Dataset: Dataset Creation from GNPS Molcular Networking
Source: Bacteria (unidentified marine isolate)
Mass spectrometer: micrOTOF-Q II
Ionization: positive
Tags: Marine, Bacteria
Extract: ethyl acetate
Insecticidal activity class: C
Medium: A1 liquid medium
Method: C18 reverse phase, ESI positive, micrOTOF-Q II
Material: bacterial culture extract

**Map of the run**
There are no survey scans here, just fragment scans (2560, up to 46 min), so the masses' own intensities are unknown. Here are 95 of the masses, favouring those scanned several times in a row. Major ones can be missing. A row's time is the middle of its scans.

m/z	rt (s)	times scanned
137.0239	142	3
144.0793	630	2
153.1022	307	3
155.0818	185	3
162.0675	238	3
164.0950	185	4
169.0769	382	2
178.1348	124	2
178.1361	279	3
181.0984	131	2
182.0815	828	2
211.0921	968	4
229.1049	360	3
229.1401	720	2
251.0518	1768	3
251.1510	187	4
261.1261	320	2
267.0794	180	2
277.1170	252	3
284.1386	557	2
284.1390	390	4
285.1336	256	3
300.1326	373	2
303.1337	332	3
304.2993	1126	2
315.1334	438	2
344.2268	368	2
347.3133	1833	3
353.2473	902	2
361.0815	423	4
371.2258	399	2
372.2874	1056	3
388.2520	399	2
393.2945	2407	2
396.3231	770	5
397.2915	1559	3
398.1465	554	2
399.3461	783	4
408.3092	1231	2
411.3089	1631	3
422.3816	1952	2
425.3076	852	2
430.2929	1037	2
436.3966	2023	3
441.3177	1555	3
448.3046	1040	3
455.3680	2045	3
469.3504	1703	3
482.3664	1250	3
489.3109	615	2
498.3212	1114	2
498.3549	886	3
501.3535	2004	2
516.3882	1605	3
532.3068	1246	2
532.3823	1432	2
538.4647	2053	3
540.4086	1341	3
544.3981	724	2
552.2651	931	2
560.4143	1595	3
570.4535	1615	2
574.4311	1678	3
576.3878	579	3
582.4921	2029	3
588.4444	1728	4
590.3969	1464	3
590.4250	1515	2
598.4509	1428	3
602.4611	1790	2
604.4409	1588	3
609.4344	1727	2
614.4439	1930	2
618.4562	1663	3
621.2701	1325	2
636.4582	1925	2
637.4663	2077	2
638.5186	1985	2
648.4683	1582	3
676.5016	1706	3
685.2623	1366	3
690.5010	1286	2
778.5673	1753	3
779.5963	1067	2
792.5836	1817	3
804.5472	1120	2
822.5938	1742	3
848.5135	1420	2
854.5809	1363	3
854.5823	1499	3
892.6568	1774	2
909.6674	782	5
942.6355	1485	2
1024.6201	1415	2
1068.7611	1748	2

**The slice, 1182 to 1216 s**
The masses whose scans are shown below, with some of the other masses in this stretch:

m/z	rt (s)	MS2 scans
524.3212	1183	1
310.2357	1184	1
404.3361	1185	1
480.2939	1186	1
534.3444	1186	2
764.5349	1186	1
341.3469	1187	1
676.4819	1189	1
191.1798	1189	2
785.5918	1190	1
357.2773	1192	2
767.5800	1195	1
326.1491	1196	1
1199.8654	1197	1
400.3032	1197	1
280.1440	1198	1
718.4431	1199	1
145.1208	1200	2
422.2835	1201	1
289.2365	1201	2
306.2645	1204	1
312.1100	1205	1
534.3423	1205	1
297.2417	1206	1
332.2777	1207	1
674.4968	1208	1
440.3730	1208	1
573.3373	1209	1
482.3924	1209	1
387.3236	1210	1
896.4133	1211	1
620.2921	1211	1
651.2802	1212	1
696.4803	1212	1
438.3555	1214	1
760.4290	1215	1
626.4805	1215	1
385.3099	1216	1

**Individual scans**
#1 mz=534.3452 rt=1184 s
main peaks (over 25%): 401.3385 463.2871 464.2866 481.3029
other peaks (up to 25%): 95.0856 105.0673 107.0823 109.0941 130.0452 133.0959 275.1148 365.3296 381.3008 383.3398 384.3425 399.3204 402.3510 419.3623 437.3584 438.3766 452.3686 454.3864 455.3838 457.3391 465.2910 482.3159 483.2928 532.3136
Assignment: The ion is C27H52NO7S+. This scan alone may not settle the call. Confidence 0.96.
Assigned peaks:
  482.3159 = C23H48NO7S+
  463.2871 = C27H43O4S+
  454.3864 = C27H52NO4+
  452.3686 = C27H50NO4+
  437.3584 = C27H49O4+
  401.3385 = C24H49O2S+
  95.0856 = C7H11+

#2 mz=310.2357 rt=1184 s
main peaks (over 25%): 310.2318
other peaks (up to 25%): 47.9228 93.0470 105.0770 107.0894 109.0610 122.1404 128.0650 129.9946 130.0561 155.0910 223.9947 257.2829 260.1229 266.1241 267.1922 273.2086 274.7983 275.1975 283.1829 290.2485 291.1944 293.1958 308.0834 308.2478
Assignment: Tentative composition C16H33NNaO3+. This ion alone may not settle the call.

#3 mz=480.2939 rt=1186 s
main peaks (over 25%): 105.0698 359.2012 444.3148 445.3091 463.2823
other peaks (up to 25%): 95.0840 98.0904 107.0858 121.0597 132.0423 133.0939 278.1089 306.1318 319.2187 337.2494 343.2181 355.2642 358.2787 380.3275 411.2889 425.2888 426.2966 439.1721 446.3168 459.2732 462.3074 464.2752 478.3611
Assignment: Neutral losses: HCl to 444.3148. By mass alone: 107.0858 C8H11+. No confident formula. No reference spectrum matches.

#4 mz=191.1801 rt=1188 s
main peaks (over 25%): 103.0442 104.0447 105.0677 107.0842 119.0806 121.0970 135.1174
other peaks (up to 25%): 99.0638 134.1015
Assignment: Tentative composition C14H23+. Much of the strong signal is not assigned to this ion.

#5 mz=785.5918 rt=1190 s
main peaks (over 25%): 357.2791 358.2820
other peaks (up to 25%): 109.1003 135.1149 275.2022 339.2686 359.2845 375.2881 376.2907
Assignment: The ion is C48H81O8+. Confidence 1.00. Likely class: Steroids and steroid derivatives.
Assigned peaks:
  375.2881 = C24H39O3+
  357.2791 = C24H37O2+

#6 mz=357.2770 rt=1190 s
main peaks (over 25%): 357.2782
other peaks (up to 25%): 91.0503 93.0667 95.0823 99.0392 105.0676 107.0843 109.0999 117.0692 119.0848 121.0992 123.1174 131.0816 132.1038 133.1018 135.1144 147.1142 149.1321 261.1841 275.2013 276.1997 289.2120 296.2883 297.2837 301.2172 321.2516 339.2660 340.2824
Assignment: Tentative composition C24H37O2+. Confidence 0.59.
Assigned peaks:
  357.2782 = C24H37O2+ precursor
  339.2660 = C24H35O+
  301.2172 = C20H29O2+
  289.2120 = C19H29O2+
  275.2013 = C18H27O2+
  261.1841 = C17H25O2+
  149.1321 = C11H17+
  135.1144 = C10H15+
  133.1018 = C10H13+
  123.1174 = C9H15+
  121.0992 = C9H13+
  119.0848 = C9H11+
  117.0692 = C9H9+
  109.0999 = C8H13+
  107.0843 = C8H11+
  105.0676 = C8H9+

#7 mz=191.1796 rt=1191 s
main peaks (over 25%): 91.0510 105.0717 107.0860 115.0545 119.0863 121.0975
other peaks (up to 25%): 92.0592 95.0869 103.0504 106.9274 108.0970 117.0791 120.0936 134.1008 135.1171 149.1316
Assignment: Tentative composition C14H23+. This scan alone may not settle the call. Much of the strong signal is not assigned to this ion.

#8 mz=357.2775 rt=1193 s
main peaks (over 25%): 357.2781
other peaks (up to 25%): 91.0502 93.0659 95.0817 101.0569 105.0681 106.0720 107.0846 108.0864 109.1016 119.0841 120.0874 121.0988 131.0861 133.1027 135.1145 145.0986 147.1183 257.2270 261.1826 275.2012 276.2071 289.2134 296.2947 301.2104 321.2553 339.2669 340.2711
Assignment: Tentative composition C24H37O2+. Confidence 0.59.
Assigned peaks:
  357.2781 = C24H37O2+ precursor
  339.2669 = C24H35O+
  321.2553 = C24H33+
  289.2134 = C19H29O2+
  275.2012 = C18H27O2+
  261.1826 = C17H25O2+
  257.2270 = C19H29+
  135.1145 = C10H15+
  131.0861 = C10H11+
  121.0988 = C9H13+
  119.0841 = C9H11+
  109.1016 = C8H13+
  107.0846 = C8H11+
  105.0681 = C8H9+

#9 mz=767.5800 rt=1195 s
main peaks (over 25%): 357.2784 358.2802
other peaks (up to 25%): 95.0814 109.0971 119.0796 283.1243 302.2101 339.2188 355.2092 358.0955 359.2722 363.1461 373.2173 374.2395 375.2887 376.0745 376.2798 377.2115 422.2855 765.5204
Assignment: C48H79O7+; most likely C48H78O7 as [M+H]+. No structure assigned. Confidence 0.90. Likely class: Steroids and steroid derivatives.
Assigned peaks:
  375.2887 = C24H39O3+
  359.2722 = C27H35+
  357.2784 = C24H37O2+
  339.2188 = C19H31O5+
Candidates for C48H78O7 [M+H]+, with the chance of each:
  CC(CCC(=O)OC1CCC2(C)C(C1)CC(O)C1C2CCC2(C)C(C(C)CCC(=O)O)CCC12)C1CCC2C3C(O)CC4CC(O)CCC4(C)C3CCC12C: 15%
  CC(CCC(=O)OC1CCC2(C)C(CCC3C2CC(O)C2(C)C(C(C)CCC(=O)O)CCC32)C1)C1CCC2C3CCC4CC(O)CCC4(C)C3CC(O)C12C: 4%
  not listed: 81%

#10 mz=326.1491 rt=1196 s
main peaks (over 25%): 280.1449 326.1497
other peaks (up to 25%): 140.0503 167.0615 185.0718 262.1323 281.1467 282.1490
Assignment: C18H20N3O3+; most likely C18H19N3O3 as [M+H]+. No structure assigned. Confidence 1.00.
Assigned peaks:
  326.1497 = C18H20N3O3+ precursor
  280.1449 = C17H18N3O+
  167.0615 = C11H7N2+
  140.0503 = C10H6N+
Candidates for C18H19N3O3 [M+H]+, with the chance of each:
  CC(C)CC(NC(=O)c1cc2c(cn1)[nH]c1ccccc12)C(=O)O: 9%
  CCC(C)C(NC(=O)c1cc2c(cn1)[nH]c1ccccc12)C(=O)O: 5%
  not listed: 86%

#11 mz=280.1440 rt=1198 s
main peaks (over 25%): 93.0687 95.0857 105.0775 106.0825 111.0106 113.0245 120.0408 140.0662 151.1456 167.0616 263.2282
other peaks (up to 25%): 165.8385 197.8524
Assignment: By mass alone: 95.0857 C7H11+. No confident formula. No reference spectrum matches.

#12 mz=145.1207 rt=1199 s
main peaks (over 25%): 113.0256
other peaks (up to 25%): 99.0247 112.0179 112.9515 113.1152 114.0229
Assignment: Tentative composition C8H17O2+. This scan alone may not settle the call. Much of the strong signal is not assigned to this ion.

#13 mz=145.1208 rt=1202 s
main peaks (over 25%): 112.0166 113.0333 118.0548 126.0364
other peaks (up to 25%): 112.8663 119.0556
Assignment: Tentative composition C8H17O2+. This scan alone may not settle the call. Much of the strong signal is not assigned to this ion.

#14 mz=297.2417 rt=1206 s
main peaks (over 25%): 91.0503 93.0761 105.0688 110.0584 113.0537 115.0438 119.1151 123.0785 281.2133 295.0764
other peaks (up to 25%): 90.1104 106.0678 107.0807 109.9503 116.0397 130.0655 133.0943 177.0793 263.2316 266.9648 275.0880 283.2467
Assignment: Tentative composition C18H33O3+. This scan alone may not settle the call. Much of the strong signal is not assigned to this ion.

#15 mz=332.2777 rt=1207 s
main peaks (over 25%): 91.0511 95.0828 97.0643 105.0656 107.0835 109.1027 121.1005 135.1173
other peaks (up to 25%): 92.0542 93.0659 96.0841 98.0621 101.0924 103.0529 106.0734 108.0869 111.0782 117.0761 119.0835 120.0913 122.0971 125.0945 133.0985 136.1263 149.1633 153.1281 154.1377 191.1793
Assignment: C18H38NO4+; most likely C18H34O4 as [M+NH4]+. No structure assigned. Confidence 0.88.
Assigned peaks:
  153.1281 = C10H17O+
  135.1173 = C10H15+
  125.0945 = C8H13O+
  121.1005 = C9H13+
  119.0835 = C9H11+
  111.0782 = C7H11O+
  107.0835 = C8H11+
  103.0529 = C8H7+
  97.0643 = C6H9O+

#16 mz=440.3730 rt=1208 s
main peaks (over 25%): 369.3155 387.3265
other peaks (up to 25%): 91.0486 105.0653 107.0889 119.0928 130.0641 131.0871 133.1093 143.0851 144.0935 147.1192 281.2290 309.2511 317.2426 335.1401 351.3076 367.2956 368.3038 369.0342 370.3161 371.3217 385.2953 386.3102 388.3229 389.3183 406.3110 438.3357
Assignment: C26H50NO4+; most likely C26H46O4 as [M+NH4]+. No structure assigned. Confidence 0.75.
Assigned peaks:
  388.3229 = C25H42NO2+
  387.3265 = C26H43O2+
  369.3155 = C26H41O+
Candidates for C26H46O4 [M+NH4]+, with the chance of each:
  CC(CCC(C)(C)O)C1CCC2C3C(O)CC4CC(O)CCC4(C)C3CC(O)C12C: 41%
  CCC(O)CCC(C)C1CCC2C3C(O)CC4CC(O)CCC4(C)C3CC(O)C12C: 10%
  not listed: 49%

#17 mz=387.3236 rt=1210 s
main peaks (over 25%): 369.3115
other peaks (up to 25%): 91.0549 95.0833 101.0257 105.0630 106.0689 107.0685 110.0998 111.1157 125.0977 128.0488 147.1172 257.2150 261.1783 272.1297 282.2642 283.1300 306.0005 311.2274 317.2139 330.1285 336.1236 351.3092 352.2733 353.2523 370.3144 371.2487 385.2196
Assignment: Elutes with scan 16, and the two masses fit one molecule, C26H46O4, as [M+NH4]+ there and [M+H-2H2O]+ here. Without that clue: Neutral losses: H2O to 369.3115. Candidate ion formulas, none certain: C26H43O2+ 0.57; C21H43N2O4+ 0.32. Under C26H43O2+: assigned ions: 369.3115 C26H41O+, 147.1172 C11H15+, 111.1157 C8H15+, 95.0833 C7H11+, 91.0549 C7H7+. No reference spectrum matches.

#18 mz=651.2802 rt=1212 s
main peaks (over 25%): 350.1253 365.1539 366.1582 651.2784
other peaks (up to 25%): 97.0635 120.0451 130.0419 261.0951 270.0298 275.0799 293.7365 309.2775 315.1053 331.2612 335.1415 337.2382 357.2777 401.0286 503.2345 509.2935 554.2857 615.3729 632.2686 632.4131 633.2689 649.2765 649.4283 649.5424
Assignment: Neutral losses: H2O to 633.2689. Candidate ion formulas, none certain: C37H39N4O7+ 0.09. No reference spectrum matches.

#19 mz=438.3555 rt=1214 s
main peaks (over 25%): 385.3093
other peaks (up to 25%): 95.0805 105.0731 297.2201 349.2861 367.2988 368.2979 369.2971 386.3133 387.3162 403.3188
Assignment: C26H48NO4+; most likely C26H44O4 as [M+NH4]+. No structure assigned. Confidence 0.84. Likely class: Steroids and steroid derivatives.
Assigned peaks:
  385.3093 = C26H41O2+
  367.2988 = C26H39O+
Candidates for C26H44O4 [M+NH4]+, with the chance of each:
  CCC(=O)CCC(C)C1CCC2C3C(O)CC4CC(O)CCC4(C)C3CC(O)C12C: 18%
  CC(CCCC(C)(C)O)C1CCC2C(=CC=C3CC(O)C(O)C(O)C3)CCCC21C: 3%
  not listed: 79%

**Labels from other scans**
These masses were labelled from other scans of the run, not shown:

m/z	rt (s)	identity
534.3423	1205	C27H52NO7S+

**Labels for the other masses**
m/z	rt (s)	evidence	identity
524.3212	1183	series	probably a PEG-type polymer or detergent, in a series with steps of C2H4O
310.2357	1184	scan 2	tentatively C16H33NNaO3+
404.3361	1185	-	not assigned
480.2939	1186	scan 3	not assigned
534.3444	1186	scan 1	probably C27H52NO7S+
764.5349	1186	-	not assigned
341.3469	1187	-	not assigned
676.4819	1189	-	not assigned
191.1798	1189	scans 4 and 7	tentatively C14H23+ (the spectrum may be mixed)
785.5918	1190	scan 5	C48H81O8+
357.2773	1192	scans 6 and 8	tentatively C24H37O2+
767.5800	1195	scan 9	probably C48H78O7 [M+H]+
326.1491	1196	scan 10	probably C18H19N3O3 [M+H]+
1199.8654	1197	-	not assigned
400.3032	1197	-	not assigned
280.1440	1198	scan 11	not assigned
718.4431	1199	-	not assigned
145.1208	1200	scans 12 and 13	tentatively C8H17O2+ (the spectrum may be mixed)
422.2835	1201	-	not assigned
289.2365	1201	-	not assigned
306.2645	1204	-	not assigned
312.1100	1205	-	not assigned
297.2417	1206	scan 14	tentatively C18H33O3+ (the spectrum may be mixed)
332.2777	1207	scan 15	probably C18H34O4 [M+NH4]+
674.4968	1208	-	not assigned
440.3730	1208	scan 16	probably C26H46O4 [M+NH4]+
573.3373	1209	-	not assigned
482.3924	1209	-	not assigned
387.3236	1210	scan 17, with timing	probably [M+H-2H2O]+ of the molecule that gives 440.3730 (C26H46O4)
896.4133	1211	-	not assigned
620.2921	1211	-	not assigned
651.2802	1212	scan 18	not assigned
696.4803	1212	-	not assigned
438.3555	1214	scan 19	probably C26H44O4 [M+NH4]+
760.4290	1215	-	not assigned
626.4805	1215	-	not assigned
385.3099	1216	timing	probably [M+H-2H2O]+ of the molecule that gives 438.3555 (C26H44O4)

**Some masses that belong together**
- At 1208 s, 2 masses probably come from one molecule, C26H46O4: 440.3730 [M+NH4]+ and 387.3236 [M+H-2H2O]+.
- At 1214 s, 2 masses probably come from one molecule, C26H44O4: 438.3555 [M+NH4]+ and 385.3099 [M+H-2H2O]+.